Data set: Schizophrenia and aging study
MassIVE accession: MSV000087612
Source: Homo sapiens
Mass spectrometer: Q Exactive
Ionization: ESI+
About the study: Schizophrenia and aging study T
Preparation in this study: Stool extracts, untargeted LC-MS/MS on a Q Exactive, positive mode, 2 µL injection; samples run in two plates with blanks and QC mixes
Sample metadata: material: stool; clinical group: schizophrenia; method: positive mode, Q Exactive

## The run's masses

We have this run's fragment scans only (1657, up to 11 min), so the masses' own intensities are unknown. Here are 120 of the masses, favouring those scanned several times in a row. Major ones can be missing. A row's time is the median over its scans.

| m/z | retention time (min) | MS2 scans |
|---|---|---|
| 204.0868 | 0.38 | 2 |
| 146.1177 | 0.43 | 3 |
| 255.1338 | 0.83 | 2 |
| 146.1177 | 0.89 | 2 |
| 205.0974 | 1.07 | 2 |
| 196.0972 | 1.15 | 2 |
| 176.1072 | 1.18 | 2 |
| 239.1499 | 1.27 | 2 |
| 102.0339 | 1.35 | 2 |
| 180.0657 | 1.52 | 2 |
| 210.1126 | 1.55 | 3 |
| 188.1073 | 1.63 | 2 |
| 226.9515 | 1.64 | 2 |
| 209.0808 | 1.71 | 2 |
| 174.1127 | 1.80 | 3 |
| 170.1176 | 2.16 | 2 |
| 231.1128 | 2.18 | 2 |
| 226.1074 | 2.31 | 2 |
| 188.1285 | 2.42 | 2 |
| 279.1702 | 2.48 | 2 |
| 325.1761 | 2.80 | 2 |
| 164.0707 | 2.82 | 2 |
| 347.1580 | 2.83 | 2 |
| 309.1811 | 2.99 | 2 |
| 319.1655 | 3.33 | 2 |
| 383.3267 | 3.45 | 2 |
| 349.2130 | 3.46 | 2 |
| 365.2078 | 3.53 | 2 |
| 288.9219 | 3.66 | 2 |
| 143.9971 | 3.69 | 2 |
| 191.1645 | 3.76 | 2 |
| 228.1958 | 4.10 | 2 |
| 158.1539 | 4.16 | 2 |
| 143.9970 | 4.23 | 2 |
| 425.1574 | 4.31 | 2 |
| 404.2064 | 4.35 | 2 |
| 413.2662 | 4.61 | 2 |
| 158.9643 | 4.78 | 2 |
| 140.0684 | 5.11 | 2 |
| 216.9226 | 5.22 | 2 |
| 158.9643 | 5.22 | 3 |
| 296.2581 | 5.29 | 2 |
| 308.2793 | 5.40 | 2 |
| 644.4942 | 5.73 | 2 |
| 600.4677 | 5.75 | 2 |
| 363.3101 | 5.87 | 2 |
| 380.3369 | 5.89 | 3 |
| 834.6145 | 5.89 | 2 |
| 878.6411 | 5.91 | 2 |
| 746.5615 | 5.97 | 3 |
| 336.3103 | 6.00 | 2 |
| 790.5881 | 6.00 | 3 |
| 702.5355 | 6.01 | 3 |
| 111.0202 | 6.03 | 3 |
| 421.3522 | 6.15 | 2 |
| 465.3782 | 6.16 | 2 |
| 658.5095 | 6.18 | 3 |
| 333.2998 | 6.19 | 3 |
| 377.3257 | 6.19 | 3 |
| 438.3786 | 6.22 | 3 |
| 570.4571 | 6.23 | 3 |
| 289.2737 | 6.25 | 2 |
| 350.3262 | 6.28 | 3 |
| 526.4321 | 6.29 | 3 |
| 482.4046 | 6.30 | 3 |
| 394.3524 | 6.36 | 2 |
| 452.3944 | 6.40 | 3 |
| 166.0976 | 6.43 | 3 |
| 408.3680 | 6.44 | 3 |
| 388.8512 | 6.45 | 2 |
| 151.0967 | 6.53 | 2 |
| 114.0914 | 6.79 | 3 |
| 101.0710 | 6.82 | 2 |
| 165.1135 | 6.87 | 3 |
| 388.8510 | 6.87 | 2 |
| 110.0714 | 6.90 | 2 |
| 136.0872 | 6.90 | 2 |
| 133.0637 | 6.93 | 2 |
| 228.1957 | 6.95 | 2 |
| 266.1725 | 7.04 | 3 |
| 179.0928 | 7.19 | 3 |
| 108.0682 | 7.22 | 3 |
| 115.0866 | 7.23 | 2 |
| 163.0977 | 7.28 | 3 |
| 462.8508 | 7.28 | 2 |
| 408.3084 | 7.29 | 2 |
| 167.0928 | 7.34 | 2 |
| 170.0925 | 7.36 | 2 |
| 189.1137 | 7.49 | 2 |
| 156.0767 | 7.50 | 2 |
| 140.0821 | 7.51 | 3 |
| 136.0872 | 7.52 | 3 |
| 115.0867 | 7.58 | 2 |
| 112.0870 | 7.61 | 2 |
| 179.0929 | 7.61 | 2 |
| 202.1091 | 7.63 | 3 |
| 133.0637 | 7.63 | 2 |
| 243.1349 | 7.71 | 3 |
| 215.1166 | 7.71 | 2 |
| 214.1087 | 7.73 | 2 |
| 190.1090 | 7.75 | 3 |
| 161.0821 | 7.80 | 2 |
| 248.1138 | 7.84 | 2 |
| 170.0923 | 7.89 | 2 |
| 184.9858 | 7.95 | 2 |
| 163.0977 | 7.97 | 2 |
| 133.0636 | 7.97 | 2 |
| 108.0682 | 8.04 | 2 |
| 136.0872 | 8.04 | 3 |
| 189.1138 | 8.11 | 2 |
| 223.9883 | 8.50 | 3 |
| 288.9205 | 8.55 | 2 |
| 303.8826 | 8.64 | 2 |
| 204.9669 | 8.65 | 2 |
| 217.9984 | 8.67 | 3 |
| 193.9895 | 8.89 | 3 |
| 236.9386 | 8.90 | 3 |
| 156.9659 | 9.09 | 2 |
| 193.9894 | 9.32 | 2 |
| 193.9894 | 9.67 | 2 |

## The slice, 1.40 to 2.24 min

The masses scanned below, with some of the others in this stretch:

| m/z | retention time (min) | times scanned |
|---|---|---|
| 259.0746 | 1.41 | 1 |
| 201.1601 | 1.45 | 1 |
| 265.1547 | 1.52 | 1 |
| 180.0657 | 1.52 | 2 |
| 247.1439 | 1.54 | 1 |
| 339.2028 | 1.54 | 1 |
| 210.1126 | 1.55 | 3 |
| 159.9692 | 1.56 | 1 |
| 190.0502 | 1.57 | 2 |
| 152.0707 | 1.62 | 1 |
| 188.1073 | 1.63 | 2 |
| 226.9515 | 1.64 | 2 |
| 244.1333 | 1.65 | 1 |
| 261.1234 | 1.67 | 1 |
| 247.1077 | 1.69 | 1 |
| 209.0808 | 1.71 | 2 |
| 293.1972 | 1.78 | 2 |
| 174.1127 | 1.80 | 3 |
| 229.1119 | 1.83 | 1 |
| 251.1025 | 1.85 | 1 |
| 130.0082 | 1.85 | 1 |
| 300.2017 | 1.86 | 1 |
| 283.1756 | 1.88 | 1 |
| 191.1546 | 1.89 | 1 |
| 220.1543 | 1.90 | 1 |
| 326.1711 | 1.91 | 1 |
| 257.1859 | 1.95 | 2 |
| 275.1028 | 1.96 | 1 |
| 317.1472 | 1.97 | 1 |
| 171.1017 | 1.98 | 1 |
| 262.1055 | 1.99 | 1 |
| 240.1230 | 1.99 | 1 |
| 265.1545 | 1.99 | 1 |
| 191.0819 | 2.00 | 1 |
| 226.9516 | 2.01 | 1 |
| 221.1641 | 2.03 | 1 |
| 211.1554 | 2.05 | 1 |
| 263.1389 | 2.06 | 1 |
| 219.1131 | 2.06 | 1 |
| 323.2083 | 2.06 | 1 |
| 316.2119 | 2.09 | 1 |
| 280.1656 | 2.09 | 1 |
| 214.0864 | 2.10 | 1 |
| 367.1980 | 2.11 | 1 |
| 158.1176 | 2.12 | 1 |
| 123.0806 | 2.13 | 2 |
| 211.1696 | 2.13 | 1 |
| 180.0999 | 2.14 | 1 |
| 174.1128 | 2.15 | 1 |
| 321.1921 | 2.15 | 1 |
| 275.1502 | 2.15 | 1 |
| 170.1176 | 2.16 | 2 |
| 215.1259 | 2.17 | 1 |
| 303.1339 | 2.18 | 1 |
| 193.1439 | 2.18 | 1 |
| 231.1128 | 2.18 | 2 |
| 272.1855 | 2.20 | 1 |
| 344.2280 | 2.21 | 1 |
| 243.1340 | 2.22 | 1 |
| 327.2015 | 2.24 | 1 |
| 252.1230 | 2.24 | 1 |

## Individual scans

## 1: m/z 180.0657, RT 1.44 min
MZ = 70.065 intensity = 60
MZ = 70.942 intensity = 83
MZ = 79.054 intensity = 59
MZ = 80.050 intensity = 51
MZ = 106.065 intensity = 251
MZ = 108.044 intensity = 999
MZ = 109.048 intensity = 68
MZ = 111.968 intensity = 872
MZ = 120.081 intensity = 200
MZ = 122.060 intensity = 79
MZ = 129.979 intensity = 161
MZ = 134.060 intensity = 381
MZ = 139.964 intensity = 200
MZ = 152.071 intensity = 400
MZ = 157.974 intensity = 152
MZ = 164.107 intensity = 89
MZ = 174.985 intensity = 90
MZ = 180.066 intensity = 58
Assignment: Composition C9H10NO3+; not identified further. Confidence 0.98.
Structure candidates, most likely first:
  2-[2-formyl-5-(hydroxymethyl)pyrrol-1-yl]propanoic acid, CC(C(=O)O)n1c(C=O)ccc1CO as [M+H-H2O]+ (in silico): 0.09
  CC1C(=O)OCc2ccc(C=O)n21 as [M+H]+: 0.08
  none of these: 0.83

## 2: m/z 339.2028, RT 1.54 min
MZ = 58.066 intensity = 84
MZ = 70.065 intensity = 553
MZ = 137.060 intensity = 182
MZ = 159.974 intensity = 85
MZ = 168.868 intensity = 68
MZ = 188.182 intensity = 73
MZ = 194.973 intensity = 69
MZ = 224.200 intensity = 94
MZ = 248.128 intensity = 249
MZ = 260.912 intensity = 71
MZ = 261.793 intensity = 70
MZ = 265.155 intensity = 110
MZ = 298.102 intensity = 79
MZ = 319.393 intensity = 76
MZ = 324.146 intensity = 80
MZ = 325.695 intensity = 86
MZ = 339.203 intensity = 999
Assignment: Tentative composition C16H27N4O4+. Another ion of the same compound would help confirm this. Confidence 0.64.

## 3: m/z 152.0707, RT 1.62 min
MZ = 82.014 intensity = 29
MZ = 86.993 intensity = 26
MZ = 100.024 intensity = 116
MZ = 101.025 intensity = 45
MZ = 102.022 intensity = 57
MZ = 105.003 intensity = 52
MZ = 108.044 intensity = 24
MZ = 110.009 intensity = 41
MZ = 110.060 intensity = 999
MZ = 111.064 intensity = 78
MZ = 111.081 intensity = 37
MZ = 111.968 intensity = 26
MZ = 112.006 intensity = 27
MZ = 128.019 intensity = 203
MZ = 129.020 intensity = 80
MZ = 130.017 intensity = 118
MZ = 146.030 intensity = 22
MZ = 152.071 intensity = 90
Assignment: Composition C8H10NO2+; not identified further. Confidence 1.00. Likely class: Phenols. Possibly formed in the source.

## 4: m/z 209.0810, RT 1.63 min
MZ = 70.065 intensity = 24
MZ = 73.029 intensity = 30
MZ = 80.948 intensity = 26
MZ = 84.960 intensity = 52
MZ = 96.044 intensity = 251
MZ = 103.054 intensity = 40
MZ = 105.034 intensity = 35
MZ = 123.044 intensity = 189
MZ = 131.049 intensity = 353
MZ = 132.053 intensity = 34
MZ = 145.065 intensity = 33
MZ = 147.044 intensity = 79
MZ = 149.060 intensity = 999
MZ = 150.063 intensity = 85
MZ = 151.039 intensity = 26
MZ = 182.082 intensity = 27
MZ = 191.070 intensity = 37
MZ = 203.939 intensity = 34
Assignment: Composition C11H13O4+; not identified further. Confidence 1.00.

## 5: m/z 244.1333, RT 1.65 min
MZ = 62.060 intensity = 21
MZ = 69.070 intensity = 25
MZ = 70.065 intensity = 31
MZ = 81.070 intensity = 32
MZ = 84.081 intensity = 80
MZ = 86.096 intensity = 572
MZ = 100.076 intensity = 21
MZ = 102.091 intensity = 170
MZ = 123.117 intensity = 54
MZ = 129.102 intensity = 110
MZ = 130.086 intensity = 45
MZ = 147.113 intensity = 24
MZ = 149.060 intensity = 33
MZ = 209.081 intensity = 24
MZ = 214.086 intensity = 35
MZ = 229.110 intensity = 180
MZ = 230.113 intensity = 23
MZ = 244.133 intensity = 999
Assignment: Composition C15H18NO2+; not identified further. Confidence 0.99.
Structure candidates for C15H17NO2 [M+H]+, most likely first:
  4-methoxy-N-(4-methoxyphenyl)-N-methylaniline, COc1ccc(N(C)c2ccc(OC)cc2)cc1: 0.10
  5,8-dimethoxy-1,2,3,4-tetrahydroacridine, COc1ccc(OC)c2nc3c(cc12)CCCC3: 0.08
  none of these: 0.82

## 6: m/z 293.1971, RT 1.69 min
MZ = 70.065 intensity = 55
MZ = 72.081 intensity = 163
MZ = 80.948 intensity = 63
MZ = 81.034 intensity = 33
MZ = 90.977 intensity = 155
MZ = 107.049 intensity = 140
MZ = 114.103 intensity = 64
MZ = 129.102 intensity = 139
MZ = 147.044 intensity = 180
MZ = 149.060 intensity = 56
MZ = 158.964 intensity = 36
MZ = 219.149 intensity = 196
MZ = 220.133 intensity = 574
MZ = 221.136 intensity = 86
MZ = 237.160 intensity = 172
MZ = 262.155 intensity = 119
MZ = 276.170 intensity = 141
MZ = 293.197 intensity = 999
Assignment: Tentative composition C15H25N4O2+. Confidence 0.56.

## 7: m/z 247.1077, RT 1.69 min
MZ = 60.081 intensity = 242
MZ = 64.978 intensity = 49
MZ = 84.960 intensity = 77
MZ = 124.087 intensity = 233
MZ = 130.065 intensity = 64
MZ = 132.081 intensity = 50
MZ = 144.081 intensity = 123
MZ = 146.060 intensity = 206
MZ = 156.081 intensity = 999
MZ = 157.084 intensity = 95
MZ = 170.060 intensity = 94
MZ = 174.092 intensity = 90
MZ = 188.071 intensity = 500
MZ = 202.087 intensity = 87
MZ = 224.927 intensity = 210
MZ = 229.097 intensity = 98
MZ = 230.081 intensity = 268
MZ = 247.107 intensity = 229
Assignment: Ion C13H15N2O3+, likely [M+H]+ of C13H14N2O3; structure open. Confidence 0.80.

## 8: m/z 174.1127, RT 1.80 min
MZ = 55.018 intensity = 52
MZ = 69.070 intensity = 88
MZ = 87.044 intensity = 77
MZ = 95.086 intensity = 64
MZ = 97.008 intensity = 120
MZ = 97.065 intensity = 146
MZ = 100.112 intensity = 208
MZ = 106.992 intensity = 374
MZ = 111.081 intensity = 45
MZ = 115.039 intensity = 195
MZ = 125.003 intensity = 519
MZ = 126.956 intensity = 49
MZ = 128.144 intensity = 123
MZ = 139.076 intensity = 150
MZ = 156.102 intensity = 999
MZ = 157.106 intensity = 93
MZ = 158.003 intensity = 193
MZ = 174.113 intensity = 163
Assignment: Composition C8H16NO3+; not identified further. Confidence 0.95.

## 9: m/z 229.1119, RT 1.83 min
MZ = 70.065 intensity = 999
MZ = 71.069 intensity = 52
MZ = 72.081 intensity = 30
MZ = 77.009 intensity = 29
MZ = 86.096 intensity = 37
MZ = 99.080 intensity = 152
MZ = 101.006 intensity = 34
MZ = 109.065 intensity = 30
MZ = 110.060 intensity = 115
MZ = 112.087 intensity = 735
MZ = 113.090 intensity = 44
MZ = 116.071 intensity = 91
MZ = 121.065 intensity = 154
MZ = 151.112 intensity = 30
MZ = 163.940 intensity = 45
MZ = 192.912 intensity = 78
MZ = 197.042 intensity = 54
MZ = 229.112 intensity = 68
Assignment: Fragments with one fitting formula: 121.065 C8H9O+, 112.087 C5H10N3+, 110.060 C6H8NO+, 99.080 C6H11O+, 70.065 C4H8N+. Tentative formulas, best first: C9H17N4OS+, score 0.62. Top candidate: [M+H]+ of C9H16N4OS.

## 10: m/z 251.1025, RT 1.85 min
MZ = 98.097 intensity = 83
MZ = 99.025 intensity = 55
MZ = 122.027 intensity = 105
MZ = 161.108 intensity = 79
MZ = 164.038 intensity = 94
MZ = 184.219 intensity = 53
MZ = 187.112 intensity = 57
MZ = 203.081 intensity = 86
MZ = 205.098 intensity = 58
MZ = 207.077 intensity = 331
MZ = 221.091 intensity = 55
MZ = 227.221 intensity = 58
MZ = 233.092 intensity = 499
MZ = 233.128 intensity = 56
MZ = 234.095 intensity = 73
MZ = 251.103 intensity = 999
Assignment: Composition C12H15N2O4+; not identified further. Confidence 0.99.

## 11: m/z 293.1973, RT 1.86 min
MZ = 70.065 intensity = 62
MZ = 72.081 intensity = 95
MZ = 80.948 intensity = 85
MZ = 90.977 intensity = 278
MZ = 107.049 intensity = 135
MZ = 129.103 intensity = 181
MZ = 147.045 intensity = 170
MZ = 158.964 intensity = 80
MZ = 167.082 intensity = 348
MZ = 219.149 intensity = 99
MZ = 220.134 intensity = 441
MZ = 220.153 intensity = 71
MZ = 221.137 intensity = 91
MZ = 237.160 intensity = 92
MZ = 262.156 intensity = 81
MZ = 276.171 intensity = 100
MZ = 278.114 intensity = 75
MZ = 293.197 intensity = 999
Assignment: Losses from the precursor: NH3 to 276.171, CH5N to 262.156. Tentative composition C15H25N4O2+. Confidence 0.56.

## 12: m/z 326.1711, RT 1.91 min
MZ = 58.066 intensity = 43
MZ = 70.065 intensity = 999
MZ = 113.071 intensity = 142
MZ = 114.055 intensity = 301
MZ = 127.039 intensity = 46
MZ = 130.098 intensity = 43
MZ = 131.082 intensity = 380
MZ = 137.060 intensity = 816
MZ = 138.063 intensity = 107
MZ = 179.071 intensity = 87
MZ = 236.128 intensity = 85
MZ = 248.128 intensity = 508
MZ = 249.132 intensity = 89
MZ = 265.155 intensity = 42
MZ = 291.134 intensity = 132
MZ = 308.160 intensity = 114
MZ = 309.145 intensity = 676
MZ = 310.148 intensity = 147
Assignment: Composition C15H24N3O5+; not identified further. Confidence 0.97.

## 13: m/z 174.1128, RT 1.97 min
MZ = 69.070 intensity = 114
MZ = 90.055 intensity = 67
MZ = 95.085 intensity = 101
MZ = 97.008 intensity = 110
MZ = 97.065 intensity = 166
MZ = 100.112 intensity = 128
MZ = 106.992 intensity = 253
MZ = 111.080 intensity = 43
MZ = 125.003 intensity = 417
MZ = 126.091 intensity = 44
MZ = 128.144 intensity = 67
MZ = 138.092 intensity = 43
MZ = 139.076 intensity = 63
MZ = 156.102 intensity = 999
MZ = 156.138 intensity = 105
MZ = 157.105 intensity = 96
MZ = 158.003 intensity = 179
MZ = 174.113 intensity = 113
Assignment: Composition C8H16NO3+; not identified further. Confidence 0.95.

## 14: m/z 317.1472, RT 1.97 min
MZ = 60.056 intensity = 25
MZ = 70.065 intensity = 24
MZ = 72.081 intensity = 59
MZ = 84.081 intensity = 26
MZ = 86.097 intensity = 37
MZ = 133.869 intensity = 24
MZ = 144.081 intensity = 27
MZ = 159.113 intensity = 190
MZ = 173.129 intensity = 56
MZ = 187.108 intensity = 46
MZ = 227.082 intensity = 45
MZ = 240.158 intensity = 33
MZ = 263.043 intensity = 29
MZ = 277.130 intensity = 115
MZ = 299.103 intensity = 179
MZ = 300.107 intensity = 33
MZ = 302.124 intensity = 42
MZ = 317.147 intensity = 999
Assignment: Composition C15H22N2NaO4+; not identified further. Another ion of the same compound would help confirm this. Confidence 0.96.

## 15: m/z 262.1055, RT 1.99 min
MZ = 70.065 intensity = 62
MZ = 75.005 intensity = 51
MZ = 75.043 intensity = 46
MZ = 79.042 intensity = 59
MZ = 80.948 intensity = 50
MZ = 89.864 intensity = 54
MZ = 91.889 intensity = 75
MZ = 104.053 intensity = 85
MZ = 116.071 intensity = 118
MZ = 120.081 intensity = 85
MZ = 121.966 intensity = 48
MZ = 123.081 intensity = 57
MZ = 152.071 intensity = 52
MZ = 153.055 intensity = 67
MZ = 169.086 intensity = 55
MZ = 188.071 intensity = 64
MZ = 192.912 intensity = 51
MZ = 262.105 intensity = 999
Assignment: Ion C12H17NNaO4+, likely [M+Na]+ of C12H17NO4; structure open. Another ion of the same compound would help confirm this. Confidence 0.86.

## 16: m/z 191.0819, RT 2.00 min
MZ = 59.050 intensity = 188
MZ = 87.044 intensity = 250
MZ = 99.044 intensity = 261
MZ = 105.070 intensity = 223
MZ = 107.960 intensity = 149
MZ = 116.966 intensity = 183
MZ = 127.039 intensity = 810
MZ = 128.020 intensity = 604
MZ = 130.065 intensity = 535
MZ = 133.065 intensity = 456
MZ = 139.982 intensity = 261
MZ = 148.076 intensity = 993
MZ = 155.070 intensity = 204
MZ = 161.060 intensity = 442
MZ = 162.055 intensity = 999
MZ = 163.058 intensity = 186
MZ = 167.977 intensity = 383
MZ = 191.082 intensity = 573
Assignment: Losses from the precursor: HNCO to 148.076. Tentative composition C10H11N2O2+. Confidence 0.59.

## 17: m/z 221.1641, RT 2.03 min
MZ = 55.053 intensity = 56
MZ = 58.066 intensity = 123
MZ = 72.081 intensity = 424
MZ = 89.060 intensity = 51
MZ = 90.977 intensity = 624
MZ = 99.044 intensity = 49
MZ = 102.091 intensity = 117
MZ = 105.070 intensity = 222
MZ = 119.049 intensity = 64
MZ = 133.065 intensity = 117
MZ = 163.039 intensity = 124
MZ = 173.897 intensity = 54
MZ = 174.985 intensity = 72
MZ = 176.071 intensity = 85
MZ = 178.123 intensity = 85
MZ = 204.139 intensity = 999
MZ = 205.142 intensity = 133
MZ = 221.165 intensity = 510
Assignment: Ion C13H21N2O+, likely [M+H]+ of C13H20N2O; structure open. Confidence 0.95.
Structure candidates for C13H20N2O [M+H]+, most likely first:
  N-(4-aminobutyl)-3-phenylpropanamide, NCCCCNC(=O)CCc1ccccc1 (in silico): 0.17
  CCN(CCN)CC1COc2ccccc21: 0.05
  none of these: 0.78

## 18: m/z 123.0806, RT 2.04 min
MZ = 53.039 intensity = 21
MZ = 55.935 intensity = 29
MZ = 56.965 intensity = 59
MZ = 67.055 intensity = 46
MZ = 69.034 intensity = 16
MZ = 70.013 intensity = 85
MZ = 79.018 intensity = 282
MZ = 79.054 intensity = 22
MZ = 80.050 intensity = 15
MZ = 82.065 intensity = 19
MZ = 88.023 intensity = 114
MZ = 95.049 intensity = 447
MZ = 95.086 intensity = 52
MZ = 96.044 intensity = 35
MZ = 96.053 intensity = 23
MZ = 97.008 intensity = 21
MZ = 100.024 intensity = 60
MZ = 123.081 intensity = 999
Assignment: Ion C8H11O+, likely [M+H]+ of C8H10O; structure open. Confidence 0.93.

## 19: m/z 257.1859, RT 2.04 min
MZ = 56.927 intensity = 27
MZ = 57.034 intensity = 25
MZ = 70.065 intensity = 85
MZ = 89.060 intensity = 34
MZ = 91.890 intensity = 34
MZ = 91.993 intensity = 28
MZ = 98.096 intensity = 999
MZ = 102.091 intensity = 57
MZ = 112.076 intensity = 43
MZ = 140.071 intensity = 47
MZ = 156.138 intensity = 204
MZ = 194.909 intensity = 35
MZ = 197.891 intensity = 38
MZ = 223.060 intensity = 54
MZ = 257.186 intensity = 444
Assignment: Ion C13H25N2O3+, likely [M+H]+ of C13H24N2O3; structure open. Confidence 0.92. Likely class: Carboxylic acids and derivatives.

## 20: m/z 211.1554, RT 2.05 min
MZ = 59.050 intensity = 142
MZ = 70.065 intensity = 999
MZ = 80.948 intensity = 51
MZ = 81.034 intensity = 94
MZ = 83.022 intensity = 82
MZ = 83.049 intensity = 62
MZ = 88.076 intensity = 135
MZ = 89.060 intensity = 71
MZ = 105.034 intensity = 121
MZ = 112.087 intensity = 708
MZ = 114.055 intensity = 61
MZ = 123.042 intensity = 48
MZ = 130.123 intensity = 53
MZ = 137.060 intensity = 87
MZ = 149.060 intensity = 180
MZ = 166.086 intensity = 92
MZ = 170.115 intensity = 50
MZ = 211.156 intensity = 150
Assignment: Fragments with one fitting formula: 130.123 C7H16NO+, 112.087 C5H10N3+, 88.076 C4H10NO+, 70.065 C4H8N+. Tentative formulas, best first: C10H19N4O+, score 0.58.

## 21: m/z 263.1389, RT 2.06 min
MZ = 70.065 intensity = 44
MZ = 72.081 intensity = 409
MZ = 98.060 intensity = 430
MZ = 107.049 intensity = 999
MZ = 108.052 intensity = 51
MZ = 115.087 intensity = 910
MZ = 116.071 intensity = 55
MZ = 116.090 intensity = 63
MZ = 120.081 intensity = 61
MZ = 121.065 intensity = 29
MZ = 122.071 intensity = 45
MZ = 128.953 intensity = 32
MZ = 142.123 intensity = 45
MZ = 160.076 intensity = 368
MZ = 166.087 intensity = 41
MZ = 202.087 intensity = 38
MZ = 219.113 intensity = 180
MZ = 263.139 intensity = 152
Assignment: Ion C14H19N2O3+, likely [M+H]+ of C14H18N2O3; structure open. Confidence 0.71.
Structure candidates for C14H18N2O3 [M+H]+, most likely first:
  O=C(CCc1ccc(O)cc1)NC1CCCNC1=O (in silico): 0.11
  Prolylyphenylalanine, O=C(O)C(Cc1ccccc1)NC(=O)C1CCCN1: 0.06
  none of these: 0.83

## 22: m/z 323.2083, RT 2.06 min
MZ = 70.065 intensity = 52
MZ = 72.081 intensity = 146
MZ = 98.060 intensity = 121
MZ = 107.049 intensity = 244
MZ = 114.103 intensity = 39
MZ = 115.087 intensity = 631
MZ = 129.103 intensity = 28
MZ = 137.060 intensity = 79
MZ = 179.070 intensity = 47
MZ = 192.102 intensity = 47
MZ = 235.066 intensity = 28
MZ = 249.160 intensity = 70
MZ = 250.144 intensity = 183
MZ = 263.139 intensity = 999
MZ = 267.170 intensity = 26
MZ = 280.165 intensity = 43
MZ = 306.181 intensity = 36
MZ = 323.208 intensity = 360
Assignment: Ion C16H27N4O3+, likely [M+H]+ of C16H26N4O3; structure open. This scan alone may not settle the call. Confidence 0.75.

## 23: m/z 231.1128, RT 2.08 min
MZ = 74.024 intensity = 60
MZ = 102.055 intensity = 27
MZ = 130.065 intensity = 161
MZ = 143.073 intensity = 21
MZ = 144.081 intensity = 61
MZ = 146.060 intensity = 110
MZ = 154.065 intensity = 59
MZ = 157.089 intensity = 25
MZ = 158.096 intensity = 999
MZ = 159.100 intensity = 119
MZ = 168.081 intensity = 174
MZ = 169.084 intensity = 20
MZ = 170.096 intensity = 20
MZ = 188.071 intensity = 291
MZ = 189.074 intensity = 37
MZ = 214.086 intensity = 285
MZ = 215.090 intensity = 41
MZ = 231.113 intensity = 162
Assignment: Tetrahydroharman-3-carboxylic acid, C13H14N2O2, [M+H]+, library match (level 2). SMILES CC1NC(C(=O)O)Cc2c1[nH]c1ccccc21. Belongs to Alkaloids and derivatives / Harmala alkaloids.

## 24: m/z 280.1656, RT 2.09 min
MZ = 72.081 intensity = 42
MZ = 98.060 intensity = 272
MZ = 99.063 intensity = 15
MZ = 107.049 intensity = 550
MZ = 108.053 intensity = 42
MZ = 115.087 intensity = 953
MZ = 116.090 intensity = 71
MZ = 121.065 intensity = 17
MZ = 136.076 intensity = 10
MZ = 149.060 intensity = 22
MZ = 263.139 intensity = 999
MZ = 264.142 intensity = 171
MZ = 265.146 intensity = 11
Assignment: Comes out with scan 21, and the two masses fit one molecule, C14H18N2O3, as [M+H]+ there and [M+NH4]+ here. That would make the ion C14H22N3O3+.

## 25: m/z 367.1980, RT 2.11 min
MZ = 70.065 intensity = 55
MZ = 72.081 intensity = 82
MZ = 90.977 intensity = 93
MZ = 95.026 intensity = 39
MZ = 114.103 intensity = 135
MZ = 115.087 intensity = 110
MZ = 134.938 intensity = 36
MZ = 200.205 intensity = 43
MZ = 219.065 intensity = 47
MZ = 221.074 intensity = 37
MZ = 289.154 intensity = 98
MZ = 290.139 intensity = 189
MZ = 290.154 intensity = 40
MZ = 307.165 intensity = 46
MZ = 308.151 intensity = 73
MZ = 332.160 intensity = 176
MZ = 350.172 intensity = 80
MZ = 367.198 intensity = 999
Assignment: Losses from the precursor: NH3 to 350.172, H2O + NH3 to 332.160. Fragments with one fitting formula: 115.087 C5H11N2O+, 114.103 C5H12N3+, 72.081 C4H10N+, 70.065 C4H8N+. Tentative formulas, best first: C17H27N4O5+, score 0.71. Top candidate: [M+H]+ of C17H26N4O5.

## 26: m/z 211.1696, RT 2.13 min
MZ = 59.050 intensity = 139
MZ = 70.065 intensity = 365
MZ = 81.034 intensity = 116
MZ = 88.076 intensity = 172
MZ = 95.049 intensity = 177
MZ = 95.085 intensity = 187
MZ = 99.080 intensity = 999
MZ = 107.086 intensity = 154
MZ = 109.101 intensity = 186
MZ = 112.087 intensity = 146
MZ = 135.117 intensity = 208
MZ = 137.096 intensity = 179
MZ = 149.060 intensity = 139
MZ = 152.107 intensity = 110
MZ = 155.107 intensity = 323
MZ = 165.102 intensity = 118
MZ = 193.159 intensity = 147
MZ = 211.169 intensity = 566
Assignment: Losses from the precursor: H2O to 193.159, C4H8 to 155.107. Fragments with one fitting formula: 155.107 C9H15O2+, 135.117 C10H15+, 109.101 C8H13+, 99.080 C6H11O+, 95.085 C7H11+.

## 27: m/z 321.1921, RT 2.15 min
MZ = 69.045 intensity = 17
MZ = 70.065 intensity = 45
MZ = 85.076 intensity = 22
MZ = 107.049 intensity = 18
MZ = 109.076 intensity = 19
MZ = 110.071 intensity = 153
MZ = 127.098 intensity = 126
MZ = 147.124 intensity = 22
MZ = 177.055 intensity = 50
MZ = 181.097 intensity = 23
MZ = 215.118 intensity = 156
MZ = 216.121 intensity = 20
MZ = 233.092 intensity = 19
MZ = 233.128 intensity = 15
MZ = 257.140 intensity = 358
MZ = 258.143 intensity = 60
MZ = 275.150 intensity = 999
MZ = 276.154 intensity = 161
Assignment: Losses from the precursor: C2H6O to 275.150. Ion C16H25N4O3+, likely [M+H]+ of C16H24N4O3; structure open. Confidence 0.70.
Structure candidates for C16H24N4O3 [M+H]+, most likely first:
  CCOC(=O)c1c(C)nc2c(cnn2CC)c1NCCCCO (in silico): 0.10
  CCOC(=O)c1c(C)nc2c(cnn2CC)c1NCC(O)CC (in silico): 0.07
  none of these: 0.83

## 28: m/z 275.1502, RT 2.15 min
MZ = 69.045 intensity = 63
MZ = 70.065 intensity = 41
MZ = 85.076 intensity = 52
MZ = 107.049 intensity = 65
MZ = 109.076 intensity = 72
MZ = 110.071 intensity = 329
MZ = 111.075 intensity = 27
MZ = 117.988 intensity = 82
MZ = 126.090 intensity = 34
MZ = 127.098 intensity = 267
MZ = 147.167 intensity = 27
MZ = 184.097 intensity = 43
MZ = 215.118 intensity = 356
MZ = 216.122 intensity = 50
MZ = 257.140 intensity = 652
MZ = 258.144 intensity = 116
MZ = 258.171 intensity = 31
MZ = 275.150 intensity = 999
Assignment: Composition C14H19N4O2+; not identified further. Confidence 0.97.

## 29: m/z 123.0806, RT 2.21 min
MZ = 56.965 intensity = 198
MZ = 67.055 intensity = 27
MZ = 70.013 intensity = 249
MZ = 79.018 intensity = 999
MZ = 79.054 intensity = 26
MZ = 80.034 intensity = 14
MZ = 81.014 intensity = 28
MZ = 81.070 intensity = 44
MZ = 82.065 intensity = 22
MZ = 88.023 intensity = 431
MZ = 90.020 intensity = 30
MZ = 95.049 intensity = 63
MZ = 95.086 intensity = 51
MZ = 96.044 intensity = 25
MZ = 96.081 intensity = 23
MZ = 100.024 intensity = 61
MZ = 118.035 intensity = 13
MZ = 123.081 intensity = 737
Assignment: Ion C8H11O+, likely [M+H]+ of C8H10O; structure open. Confidence 0.98.

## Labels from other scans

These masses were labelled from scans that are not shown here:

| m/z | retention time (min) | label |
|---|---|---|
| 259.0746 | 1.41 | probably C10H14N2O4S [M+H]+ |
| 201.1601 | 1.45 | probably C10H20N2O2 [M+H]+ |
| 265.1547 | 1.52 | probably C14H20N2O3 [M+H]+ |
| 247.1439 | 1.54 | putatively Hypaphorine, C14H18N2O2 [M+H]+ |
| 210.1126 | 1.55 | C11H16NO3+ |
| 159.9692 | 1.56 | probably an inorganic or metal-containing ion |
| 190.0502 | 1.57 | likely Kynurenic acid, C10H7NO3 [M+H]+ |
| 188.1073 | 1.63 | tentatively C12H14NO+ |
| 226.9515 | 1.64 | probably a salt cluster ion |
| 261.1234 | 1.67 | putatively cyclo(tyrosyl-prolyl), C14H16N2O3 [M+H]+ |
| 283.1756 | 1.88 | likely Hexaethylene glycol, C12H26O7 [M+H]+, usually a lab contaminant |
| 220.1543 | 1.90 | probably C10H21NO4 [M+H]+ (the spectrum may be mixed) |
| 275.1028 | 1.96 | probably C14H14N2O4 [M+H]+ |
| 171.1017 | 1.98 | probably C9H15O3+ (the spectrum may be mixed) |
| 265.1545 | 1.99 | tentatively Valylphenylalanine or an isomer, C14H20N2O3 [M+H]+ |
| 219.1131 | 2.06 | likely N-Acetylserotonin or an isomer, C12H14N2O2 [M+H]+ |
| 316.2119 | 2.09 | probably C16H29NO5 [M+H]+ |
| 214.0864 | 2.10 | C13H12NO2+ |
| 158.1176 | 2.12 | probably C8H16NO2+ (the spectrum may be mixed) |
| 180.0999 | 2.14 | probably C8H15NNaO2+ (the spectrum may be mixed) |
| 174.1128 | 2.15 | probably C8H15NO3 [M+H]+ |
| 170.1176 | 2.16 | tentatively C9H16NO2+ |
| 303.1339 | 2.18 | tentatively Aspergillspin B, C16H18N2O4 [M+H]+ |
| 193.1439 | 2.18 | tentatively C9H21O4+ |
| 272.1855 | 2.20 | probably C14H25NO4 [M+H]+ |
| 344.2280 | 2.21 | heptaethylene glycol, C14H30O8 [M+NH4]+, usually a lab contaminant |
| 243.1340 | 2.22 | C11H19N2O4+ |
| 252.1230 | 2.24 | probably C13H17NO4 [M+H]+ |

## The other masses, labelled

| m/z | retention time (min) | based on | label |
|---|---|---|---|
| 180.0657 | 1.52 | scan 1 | C9H10NO3+ |
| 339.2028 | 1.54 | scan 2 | tentatively C16H27N4O4+ |
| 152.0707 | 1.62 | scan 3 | C8H10NO2+ |
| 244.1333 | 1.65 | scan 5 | C15H18NO2+ |
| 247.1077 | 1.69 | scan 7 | probably C13H14N2O3 [M+H]+ |
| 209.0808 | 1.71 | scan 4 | C11H13O4+ |
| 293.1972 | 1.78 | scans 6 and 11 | tentatively C15H25N4O2+ |
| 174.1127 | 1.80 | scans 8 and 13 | C8H16NO3+ |
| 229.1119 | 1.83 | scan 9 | unknown |
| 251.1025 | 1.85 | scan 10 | C12H15N2O4+ |
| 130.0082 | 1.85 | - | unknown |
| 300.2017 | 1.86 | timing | probably [M+NH4]+ of the molecule that gives 283.1756 (likely Hexaethylene glycol), usually a lab contaminant |
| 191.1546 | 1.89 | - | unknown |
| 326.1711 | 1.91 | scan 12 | C15H24N3O5+ |
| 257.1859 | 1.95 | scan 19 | probably C13H24N2O3 [M+H]+ |
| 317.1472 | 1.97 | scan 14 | probably C15H22N2NaO4+ |
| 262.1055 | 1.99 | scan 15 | probably C12H17NO4 [M+Na]+ |
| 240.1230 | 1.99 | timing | probably [M+H]+ of the molecule that gives 262.1055 (C12H17NO4) |
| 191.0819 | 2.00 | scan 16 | tentatively C10H11N2O2+ |
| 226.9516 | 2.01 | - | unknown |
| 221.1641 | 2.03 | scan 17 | probably C13H20N2O [M+H]+ |
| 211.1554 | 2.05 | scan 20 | unknown |
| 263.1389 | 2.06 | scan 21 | probably C14H18N2O3 [M+H]+ |
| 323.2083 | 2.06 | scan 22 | probably C16H26N4O3 [M+H]+ |
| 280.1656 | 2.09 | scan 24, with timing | probably [M+NH4]+ of the molecule that gives 263.1389 (C14H18N2O3) |
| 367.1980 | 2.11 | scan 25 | unknown |
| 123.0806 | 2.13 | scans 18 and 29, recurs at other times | probably C8H10O [M+H]+ (perhaps background, or a peak's tail) |
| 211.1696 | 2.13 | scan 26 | unknown |
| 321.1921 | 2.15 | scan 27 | probably C16H24N4O3 [M+H]+ |
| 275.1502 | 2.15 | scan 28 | C14H19N4O2+ |
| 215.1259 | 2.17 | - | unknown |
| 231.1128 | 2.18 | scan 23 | putatively Tetrahydroharman-3-carboxylic acid, C13H14N2O2 [M+H]+ |
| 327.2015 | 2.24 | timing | probably [M+H]+ of the molecule that gives 344.2280 (heptaethylene glycol), usually a lab contaminant |

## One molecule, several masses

- At 1.88 min, 2 masses probably come from one molecule, likely Hexaethylene glycol (C12H26O7), usually a lab contaminant: 283.1756 [M+H]+ and 300.2017 [M+NH4]+.
- At 1.99 min, 2 masses probably come from one molecule, C12H17NO4: 262.1055 [M+Na]+ and 240.1230 [M+H]+.
- At 2.06 min, 2 masses probably come from one molecule, C14H18N2O3: 263.1389 [M+H]+ and 280.1656 [M+NH4]+.
- At 2.21 min, 2 masses probably come from one molecule, heptaethylene glycol (C14H30O8), usually a lab contaminant: 344.2280 [M+NH4]+ and 327.2015 [M+H]+.